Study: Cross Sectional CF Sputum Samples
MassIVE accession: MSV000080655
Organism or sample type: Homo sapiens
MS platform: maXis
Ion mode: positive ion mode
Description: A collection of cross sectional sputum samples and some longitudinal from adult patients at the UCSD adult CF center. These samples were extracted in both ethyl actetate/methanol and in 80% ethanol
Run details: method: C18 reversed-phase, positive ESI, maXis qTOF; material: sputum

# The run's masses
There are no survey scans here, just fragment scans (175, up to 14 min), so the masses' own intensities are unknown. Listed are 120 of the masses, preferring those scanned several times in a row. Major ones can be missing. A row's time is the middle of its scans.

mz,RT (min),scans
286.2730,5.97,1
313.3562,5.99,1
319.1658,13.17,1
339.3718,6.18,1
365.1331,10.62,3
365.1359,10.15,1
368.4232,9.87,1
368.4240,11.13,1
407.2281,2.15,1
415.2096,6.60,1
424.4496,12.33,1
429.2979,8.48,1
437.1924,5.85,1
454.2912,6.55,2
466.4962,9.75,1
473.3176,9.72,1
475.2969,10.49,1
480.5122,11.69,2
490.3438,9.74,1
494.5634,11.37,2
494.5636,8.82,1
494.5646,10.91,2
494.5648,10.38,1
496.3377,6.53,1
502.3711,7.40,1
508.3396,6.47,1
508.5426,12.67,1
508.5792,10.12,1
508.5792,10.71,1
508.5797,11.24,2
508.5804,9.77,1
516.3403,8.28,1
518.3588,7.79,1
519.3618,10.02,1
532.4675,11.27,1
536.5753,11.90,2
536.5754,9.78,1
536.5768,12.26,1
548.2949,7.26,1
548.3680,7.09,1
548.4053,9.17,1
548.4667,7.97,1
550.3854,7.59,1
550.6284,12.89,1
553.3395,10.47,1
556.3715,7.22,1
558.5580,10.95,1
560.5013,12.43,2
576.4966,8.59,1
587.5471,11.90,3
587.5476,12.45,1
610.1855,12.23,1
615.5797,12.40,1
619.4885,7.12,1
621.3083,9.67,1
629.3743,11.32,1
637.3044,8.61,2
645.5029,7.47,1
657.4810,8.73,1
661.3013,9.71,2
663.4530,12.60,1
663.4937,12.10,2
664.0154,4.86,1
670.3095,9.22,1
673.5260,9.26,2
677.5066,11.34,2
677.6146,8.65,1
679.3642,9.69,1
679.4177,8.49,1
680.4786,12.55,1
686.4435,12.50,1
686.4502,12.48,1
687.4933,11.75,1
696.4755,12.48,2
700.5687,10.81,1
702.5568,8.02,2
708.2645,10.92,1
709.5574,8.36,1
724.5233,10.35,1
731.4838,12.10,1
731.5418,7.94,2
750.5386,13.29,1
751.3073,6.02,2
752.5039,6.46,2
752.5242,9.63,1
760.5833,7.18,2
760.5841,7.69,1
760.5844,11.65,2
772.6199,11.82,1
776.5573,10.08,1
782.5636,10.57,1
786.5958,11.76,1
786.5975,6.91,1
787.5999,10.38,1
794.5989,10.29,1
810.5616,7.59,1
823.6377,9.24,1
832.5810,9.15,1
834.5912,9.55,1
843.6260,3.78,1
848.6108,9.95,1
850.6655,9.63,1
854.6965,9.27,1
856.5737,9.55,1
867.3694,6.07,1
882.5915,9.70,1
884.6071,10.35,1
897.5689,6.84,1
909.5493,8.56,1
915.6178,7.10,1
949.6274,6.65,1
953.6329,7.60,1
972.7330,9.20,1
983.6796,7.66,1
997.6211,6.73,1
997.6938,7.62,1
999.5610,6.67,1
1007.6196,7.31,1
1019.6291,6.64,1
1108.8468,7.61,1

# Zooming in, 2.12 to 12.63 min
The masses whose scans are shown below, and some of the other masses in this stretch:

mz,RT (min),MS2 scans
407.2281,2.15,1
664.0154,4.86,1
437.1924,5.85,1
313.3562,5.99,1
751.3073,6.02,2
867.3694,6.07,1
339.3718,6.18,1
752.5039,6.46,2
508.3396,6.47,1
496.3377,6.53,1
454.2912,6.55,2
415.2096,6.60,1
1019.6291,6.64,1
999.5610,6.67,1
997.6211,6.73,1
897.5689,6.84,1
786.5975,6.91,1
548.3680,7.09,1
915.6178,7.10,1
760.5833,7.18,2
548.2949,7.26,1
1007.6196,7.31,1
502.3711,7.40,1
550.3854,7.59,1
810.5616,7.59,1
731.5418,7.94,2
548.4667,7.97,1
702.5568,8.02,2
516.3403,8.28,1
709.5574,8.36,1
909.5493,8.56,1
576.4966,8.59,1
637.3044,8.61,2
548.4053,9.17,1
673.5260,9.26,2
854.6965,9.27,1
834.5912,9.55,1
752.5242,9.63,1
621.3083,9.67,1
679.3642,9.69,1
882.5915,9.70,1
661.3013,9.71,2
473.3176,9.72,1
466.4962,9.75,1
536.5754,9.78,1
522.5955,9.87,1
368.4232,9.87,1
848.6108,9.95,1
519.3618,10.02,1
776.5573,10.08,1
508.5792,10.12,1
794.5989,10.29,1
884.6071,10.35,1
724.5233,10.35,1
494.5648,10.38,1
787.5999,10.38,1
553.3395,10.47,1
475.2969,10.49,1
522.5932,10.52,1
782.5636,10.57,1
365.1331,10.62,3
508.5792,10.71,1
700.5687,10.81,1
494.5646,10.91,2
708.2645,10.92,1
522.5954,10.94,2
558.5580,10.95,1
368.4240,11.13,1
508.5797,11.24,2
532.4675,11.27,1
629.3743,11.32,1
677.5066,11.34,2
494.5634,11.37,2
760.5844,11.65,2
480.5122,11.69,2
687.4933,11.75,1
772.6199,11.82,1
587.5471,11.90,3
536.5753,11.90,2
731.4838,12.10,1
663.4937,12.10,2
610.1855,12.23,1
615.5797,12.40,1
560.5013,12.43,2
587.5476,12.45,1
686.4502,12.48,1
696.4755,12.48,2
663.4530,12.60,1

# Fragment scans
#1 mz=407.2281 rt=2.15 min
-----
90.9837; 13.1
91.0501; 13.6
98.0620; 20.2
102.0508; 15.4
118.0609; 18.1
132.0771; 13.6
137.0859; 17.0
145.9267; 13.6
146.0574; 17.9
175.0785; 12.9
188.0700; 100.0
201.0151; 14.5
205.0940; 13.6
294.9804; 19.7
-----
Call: Tentative composition C20H31N4O5+. (p = 0.54).
Assigned peaks:
  205.0940 C6H13N4O4+
  188.0700 C11H10NO2+
  132.0771 C4H10N3O2+
  118.0609 C3H8N3O2+
  91.0501 C2H7N2O2+

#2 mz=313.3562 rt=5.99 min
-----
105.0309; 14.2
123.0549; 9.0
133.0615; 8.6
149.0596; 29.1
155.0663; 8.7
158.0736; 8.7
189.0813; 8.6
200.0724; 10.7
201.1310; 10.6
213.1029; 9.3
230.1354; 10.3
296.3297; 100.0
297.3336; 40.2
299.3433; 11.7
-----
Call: Tentative composition C20H45N2+. Some main peaks are unassigned, so the spectrum may be mixed.

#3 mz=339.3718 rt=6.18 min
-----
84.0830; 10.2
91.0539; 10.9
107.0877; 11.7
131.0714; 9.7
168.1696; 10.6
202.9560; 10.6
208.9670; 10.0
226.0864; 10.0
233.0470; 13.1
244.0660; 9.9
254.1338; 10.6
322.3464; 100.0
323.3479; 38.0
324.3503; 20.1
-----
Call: Tentative composition C22H47N2+.

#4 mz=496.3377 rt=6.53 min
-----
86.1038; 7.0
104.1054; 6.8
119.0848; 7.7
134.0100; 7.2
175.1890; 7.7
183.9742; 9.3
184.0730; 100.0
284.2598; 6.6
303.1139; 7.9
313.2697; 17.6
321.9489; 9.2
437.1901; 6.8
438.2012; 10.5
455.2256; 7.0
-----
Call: The ion is C24H51NO7P+. (p = 0.97). Likely class: Glycerophospholipids.
Assigned peaks:
  284.2598 C17H34NO2+
  119.0848 C9H11+

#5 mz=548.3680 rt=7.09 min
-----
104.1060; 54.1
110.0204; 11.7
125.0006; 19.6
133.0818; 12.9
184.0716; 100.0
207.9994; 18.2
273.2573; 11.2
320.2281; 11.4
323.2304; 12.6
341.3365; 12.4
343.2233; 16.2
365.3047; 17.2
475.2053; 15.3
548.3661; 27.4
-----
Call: Lipid: LPC 20:2 (C28H54NO7P, [M+H]+). The chain is known only by its carbons and double bonds.
Assigned peaks:
  548.3661 C28H55NO7P+ precursor
  365.3047 C23H41O3+
  343.2233 C15H36O6P+
  273.2573 C20H33+
  207.9994 C5H7NO6P+
  125.0006 C2H6O4P+
  104.1060 C5H14NO+

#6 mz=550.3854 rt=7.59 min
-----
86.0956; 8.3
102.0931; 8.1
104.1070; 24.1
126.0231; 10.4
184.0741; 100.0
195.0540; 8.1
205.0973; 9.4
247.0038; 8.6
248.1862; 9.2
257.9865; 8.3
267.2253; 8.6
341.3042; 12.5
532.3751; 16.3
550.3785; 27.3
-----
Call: LPC 20:1, C28H56NO7P, [M+H]+; lysophosphatidylcholine by its class-specific fragments. The chain is known only by its carbons and double bonds.
Assigned peaks:
  532.3751 C28H55NO6P+
  341.3042 C21H41O3+
  248.1862 C12H26NO4+
  205.0973 C9H18O3P+
  104.1070 C5H14NO+
  86.0956 C5H12N+

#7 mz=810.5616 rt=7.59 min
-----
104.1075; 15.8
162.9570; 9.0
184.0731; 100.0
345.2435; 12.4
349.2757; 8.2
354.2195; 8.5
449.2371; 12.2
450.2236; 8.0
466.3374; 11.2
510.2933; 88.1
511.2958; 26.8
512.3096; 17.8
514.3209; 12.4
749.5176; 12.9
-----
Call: Ion C45H81NO9P+, likely [M+H]+ of C45H80NO9P; structure open. (p = 0.74).
Assigned peaks:
  450.2236 C20H37NO8P+
  345.2435 C22H33O3+
  104.1075 C5H14NO+

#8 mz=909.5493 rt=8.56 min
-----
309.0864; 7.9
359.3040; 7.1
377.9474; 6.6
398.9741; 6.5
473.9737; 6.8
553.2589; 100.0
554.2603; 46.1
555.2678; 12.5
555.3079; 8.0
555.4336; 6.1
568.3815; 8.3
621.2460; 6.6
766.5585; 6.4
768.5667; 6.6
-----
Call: Tentative composition C47H83NaO13P+. This scan alone may not settle the call.

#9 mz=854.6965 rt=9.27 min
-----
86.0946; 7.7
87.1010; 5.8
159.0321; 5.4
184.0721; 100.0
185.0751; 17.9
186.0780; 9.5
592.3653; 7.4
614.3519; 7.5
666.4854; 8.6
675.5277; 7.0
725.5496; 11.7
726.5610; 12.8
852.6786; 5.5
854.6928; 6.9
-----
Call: Lipid: PC O-42:3 (C50H96NO7P, [M+H]+).
Assigned peaks:
  854.6928 C50H97NO7P+ precursor
  725.5496 C42H78O7P+
  675.5277 C38H76O7P+

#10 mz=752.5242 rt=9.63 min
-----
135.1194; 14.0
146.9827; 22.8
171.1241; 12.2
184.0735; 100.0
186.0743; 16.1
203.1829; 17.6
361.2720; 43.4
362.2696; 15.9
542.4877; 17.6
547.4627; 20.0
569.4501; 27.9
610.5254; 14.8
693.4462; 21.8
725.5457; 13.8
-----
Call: Tentative composition C42H75NO8P+. (p = 0.57).
Assigned peaks:
  693.4462 C39H66O8P+
  362.2696 C22H36NO3+
  361.2720 C23H37O3+

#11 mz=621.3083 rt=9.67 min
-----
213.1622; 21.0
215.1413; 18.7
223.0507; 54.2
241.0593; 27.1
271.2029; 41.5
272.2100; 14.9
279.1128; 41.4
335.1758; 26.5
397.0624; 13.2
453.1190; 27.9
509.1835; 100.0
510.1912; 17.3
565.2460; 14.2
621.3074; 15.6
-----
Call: Ion C33H51O7P2+, likely [M+H]+ of C33H50O7P2; structure open. (p = 0.92). Likely class: Benzene and substituted derivatives.
Assigned peaks:
  621.3074 C33H51O7P2+ precursor
  565.2460 C29H43O7P2+
  510.1912 C25H36O7P2+•
  509.1835 C25H35O7P2+
  397.0624 C17H19O7P2+
  213.1622 C16H21+

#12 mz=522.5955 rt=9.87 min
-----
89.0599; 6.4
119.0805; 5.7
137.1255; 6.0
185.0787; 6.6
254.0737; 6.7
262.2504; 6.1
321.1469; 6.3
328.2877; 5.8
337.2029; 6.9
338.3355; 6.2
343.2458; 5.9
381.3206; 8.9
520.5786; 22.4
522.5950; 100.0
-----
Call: Tentative composition C36H76N+.

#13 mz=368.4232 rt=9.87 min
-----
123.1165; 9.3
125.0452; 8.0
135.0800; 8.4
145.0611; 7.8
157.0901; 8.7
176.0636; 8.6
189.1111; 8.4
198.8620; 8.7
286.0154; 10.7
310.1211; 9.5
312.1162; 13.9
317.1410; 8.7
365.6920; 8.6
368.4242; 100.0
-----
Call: Tentative composition C25H54N+. This scan alone may not settle the call.

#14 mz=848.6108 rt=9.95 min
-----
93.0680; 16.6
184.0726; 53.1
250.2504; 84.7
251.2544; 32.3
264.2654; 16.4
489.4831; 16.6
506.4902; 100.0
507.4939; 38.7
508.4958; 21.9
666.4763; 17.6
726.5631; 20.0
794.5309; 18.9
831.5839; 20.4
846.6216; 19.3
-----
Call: The ion is best explained as C49H87NO8P+.
Assigned peaks:
  831.5839 C49H84O8P+
  506.4902 C33H64NO2+

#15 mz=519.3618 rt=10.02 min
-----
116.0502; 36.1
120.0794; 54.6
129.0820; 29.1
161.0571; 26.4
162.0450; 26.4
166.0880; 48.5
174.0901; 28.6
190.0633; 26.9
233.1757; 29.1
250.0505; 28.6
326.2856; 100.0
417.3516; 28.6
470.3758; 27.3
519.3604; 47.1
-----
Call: Small ions: 116.0502 C8H6N+.

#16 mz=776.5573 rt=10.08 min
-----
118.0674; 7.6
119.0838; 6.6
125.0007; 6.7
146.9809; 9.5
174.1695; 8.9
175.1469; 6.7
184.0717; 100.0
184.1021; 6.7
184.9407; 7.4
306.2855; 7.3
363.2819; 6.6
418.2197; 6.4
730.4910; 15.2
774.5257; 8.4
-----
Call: Tentative composition C45H79NO7P+. (p = 0.74). Likely class: Glycerophospholipids.
Assigned peaks:
  730.4910 C43H71O7P+•
  175.1469 C13H19+
  125.0007 C2H6O4P+

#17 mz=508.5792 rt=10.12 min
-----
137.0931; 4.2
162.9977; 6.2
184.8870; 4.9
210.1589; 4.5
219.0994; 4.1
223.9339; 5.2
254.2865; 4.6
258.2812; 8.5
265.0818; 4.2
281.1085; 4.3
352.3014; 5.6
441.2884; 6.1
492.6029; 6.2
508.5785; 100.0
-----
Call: Tentative composition C35H74N+. This scan alone may not settle the call.

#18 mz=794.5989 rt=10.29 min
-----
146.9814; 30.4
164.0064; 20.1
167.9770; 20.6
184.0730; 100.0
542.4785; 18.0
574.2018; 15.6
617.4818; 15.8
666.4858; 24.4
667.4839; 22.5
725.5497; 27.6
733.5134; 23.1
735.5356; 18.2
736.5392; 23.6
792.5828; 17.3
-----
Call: Tentative composition C46H85NO7P+. This scan alone may not settle the call.

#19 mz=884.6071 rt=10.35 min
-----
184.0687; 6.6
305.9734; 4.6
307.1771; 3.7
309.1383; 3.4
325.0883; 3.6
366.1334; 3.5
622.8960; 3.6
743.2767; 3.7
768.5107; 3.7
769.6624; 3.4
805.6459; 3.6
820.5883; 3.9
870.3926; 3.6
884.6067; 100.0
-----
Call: The ion is C46H87NNaO13+. Another ion of the same compound would help confirm this.

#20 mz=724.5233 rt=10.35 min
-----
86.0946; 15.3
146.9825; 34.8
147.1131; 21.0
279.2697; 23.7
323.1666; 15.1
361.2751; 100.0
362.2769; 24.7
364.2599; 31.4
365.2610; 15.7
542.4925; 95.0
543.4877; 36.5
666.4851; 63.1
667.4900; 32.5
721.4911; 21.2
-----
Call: Tentative composition C41H75NO7P+. This scan alone may not settle the call. (p = 0.74).
Assigned peaks:
  667.4900 C38H70NO6P+•
  666.4851 C38H69NO6P+
  543.4877 C33H68O3P+
  542.4925 C36H64NO2+
  364.2599 C18H39NO4P+
  361.2751 C23H37O3+
  279.2697 C19H35O+

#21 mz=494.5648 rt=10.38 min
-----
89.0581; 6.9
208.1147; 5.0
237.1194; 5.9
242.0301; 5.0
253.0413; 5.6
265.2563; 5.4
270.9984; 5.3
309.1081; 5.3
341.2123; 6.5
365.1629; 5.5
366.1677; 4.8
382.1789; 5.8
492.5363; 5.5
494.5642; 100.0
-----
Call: Tentative composition C34H72N+. This scan alone may not settle the call.

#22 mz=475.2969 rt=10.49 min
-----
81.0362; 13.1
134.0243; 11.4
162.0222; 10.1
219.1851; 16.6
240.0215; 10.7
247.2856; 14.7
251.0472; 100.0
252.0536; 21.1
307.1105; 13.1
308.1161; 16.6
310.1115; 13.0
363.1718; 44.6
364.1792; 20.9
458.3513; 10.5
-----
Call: Tentative composition C28H44O4P+. (p = 0.57).
Assigned peaks:
  364.1792 C20H29O4P+•
  363.1718 C20H28O4P+
  308.1161 C16H21O4P+•
  307.1105 C16H20O4P+
  252.0536 C12H13O4P+•
  251.0472 C12H12O4P+
Candidates for C28H43O4P [M+H]+, with the chance of each:
  CC(C)(C)CC(C)(C)c1ccc(OP(=O)(O)Oc2ccc(C(C)(C)CC(C)(C)C)cc2)cc1 29%
  bis(4-tert-butylphenyl) 2-ethylhexyl phosphate, CCCCC(CC)COP(=O)(Oc1ccc(C(C)(C)C)cc1)Oc1ccc(C(C)(C)C)cc1 12%
  other 59%

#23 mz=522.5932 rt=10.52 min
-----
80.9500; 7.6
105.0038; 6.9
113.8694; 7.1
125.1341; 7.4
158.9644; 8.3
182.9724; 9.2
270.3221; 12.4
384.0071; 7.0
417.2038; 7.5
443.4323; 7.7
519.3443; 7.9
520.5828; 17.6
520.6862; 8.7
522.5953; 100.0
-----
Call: Tentative composition C36H76N+. This scan alone may not settle the call.

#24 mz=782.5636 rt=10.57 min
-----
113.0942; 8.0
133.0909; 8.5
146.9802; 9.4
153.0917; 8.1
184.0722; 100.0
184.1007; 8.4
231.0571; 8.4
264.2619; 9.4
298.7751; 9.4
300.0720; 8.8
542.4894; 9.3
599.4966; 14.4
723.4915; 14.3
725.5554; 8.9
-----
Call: Tentative composition C42H82NNaO8P+. (p = 0.66). Likely class: Glycerophospholipids.
Assigned peaks:
  723.4915 C39H73NaO8P+
  153.0917 C9H13O2+

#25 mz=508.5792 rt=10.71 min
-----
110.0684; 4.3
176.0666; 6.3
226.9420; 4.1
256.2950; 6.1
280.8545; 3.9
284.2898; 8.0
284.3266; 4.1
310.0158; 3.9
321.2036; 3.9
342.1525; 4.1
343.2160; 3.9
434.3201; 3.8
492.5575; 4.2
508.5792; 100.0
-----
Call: Tentative composition C35H74N+. This scan alone may not settle the call.

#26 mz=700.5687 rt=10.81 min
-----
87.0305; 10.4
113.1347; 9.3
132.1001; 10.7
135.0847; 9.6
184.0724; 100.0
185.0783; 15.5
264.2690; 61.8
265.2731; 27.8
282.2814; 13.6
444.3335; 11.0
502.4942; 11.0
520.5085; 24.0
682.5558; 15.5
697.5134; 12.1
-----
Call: The fragments point to hexosylceramide: HexCer 18:1;O2/16:0, C40H77NO8, [M+H]+.
Assigned peaks:
  520.5085 C34H66NO2+
  444.3335 C24H46NO6+
  264.2690 C18H34N+

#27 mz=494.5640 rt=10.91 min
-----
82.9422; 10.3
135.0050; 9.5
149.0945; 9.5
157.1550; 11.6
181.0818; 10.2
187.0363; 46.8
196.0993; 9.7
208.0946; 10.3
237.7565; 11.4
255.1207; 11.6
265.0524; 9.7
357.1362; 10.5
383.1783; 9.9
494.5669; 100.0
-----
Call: Tentative composition C34H72N+. This scan alone may not settle the call. Some main peaks are unassigned, so the spectrum may be mixed.

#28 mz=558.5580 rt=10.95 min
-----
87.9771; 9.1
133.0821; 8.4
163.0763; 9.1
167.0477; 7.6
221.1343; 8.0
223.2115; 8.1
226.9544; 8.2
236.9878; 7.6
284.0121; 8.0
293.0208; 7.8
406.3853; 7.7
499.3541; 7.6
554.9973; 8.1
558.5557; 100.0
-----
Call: Tentative composition C36H73NNaO+. Another ion of the same compound would help confirm this.

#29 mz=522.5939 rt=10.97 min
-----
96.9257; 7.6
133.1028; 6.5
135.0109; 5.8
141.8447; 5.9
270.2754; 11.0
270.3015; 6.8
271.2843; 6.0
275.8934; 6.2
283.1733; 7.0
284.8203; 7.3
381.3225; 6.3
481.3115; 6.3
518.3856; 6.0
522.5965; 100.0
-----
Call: Tentative composition C36H76N+. This scan alone may not settle the call.

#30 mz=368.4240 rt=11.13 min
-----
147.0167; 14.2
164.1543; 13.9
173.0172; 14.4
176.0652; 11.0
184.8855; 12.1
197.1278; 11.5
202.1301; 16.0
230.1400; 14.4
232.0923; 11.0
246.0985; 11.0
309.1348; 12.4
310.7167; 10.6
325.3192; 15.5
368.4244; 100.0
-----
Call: Tentative composition C25H54N+. Some main peaks are unassigned, so the spectrum may be mixed.

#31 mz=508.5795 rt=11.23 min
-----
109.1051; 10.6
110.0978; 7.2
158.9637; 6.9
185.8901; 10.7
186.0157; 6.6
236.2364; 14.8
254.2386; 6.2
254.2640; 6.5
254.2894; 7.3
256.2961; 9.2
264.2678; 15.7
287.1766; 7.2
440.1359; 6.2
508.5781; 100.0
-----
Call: Tentative composition C35H74N+. This scan alone may not settle the call.

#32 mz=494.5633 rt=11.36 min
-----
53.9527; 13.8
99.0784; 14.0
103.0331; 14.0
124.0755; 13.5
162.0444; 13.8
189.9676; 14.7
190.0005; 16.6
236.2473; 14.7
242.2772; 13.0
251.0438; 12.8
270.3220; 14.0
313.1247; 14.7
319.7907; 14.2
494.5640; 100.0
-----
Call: Tentative composition C34H72N+. This scan alone may not settle the call. Some main peaks are unassigned, so the spectrum may be mixed.

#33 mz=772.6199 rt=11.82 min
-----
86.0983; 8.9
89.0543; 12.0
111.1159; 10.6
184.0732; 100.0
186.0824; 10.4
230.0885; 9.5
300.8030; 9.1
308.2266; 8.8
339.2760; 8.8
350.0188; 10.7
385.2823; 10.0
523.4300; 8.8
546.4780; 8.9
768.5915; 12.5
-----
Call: [M+H]+ of PC O-36:2, C44H86NO7P (rule-based lipid annotation).
Assigned peaks:
  523.4300 C32H60O3P+
  111.1159 C8H15+

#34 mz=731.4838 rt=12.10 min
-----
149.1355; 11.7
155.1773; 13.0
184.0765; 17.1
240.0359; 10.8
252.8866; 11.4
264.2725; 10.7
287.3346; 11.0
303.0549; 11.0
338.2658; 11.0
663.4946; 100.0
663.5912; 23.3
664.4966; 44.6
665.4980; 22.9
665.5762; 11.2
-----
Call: Not annotated.

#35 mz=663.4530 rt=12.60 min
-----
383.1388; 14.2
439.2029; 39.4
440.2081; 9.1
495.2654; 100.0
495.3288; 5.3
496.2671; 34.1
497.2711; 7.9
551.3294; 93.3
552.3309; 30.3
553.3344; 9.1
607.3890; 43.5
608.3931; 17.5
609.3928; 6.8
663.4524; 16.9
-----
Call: Tris(2,4-di-tert-butylphenyl)phosphate, C42H63O4P, [M+H]+, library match (level 2). SMILES CC(C)(C)c1ccc(OP(=O)(Oc2ccc(C(C)(C)C)cc2C(C)(C)C)Oc2ccc(C(C)(C)C)cc2C(C)(C)C)c(C(C)(C)C)c1. (Organic acids and derivatives > Organic phosphoric acids and derivatives).
Assigned peaks:
  663.4524 C42H64O4P+ precursor
  607.3890 C38H56O4P+
  551.3294 C34H48O4P+
  495.2654 C30H40O4P+
  439.2029 C26H32O4P+
  383.1388 C22H24O4P+

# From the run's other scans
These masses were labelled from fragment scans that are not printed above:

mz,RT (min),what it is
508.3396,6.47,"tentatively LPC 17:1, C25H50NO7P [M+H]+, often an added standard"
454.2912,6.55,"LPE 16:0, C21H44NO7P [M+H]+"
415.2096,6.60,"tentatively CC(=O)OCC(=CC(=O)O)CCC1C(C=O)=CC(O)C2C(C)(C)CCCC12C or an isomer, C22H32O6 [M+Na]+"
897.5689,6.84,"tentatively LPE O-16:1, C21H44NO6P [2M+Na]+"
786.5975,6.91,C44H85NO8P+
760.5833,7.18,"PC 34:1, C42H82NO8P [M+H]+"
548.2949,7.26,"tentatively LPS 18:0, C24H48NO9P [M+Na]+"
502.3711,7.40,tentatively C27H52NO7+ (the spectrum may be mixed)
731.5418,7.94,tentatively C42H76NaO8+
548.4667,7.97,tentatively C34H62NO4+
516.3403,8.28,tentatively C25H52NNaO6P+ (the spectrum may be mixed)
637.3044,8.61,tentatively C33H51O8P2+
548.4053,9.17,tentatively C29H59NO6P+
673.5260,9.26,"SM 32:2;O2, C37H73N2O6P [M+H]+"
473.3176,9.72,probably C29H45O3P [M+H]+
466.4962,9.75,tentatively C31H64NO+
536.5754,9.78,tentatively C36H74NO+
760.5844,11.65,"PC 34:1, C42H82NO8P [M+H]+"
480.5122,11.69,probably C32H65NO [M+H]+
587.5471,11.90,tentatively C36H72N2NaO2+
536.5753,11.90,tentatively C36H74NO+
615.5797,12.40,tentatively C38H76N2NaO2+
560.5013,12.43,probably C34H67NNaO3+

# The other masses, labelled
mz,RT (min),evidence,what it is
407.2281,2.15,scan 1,tentatively C20H31N4O5+
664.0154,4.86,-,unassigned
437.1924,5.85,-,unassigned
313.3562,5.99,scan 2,tentatively C20H45N2+ (the spectrum may be mixed)
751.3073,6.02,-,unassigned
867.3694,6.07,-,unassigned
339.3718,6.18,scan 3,tentatively C22H47N2+
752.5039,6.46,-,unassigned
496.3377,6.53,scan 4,C24H51NO7P+
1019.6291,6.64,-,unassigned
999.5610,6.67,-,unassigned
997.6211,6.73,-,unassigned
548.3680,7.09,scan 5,"LPC 20:2, C28H54NO7P [M+H]+"
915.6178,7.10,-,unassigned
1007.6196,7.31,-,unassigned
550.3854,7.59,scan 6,"LPC 20:1, C28H56NO7P [M+H]+"
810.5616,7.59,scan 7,probably C45H80NO9P [M+H]+
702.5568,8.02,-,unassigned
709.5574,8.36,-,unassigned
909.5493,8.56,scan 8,tentatively C47H83NaO13P+
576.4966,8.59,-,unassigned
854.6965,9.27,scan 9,"PC O-42:3, C50H96NO7P [M+H]+"
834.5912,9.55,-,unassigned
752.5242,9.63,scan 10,tentatively C42H75NO8P+
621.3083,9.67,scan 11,probably C33H50O7P2 [M+H]+
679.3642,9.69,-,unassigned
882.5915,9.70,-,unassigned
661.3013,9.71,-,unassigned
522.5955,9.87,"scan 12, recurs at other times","tentatively C36H76N+ (perhaps background, or a peak's tail)"
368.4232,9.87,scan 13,tentatively C25H54N+
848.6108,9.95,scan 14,C49H87NO8P+
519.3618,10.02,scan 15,unassigned
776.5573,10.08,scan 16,tentatively C45H79NO7P+
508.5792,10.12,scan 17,tentatively C35H74N+
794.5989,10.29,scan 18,tentatively C46H85NO7P+
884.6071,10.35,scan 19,probably C46H87NNaO13+
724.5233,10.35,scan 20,tentatively C41H75NO7P+
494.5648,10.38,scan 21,tentatively C34H72N+
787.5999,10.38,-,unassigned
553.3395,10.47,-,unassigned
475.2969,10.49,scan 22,tentatively C28H44O4P+
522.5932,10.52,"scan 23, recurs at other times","tentatively C36H76N+ (perhaps background, or a peak's tail)"
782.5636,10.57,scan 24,tentatively C42H82NNaO8P+
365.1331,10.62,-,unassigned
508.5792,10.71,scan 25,tentatively C35H74N+
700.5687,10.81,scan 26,"HexCer 18:1;O2/16:0, C40H77NO8 [M+H]+"
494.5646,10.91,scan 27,tentatively C34H72N+ (the spectrum may be mixed)
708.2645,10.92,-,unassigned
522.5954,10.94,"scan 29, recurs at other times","tentatively C36H76N+ (perhaps background, or a peak's tail)"
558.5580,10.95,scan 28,tentatively C36H73NNaO+
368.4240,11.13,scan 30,tentatively C25H54N+ (the spectrum may be mixed)
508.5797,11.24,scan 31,tentatively C35H74N+
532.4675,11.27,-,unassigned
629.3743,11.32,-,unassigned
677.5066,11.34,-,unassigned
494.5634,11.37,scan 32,tentatively C34H72N+ (the spectrum may be mixed)
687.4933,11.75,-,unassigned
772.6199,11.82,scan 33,"PC O-36:2, C44H86NO7P [M+H]+"
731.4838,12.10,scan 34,unassigned
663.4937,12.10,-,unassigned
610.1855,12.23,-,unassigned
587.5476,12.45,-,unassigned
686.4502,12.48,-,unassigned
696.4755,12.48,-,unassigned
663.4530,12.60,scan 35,"putatively Tris(2,4-di-tert-butylphenyl)phosphate, C42H63O4P [M+H]+, usually a lab contaminant"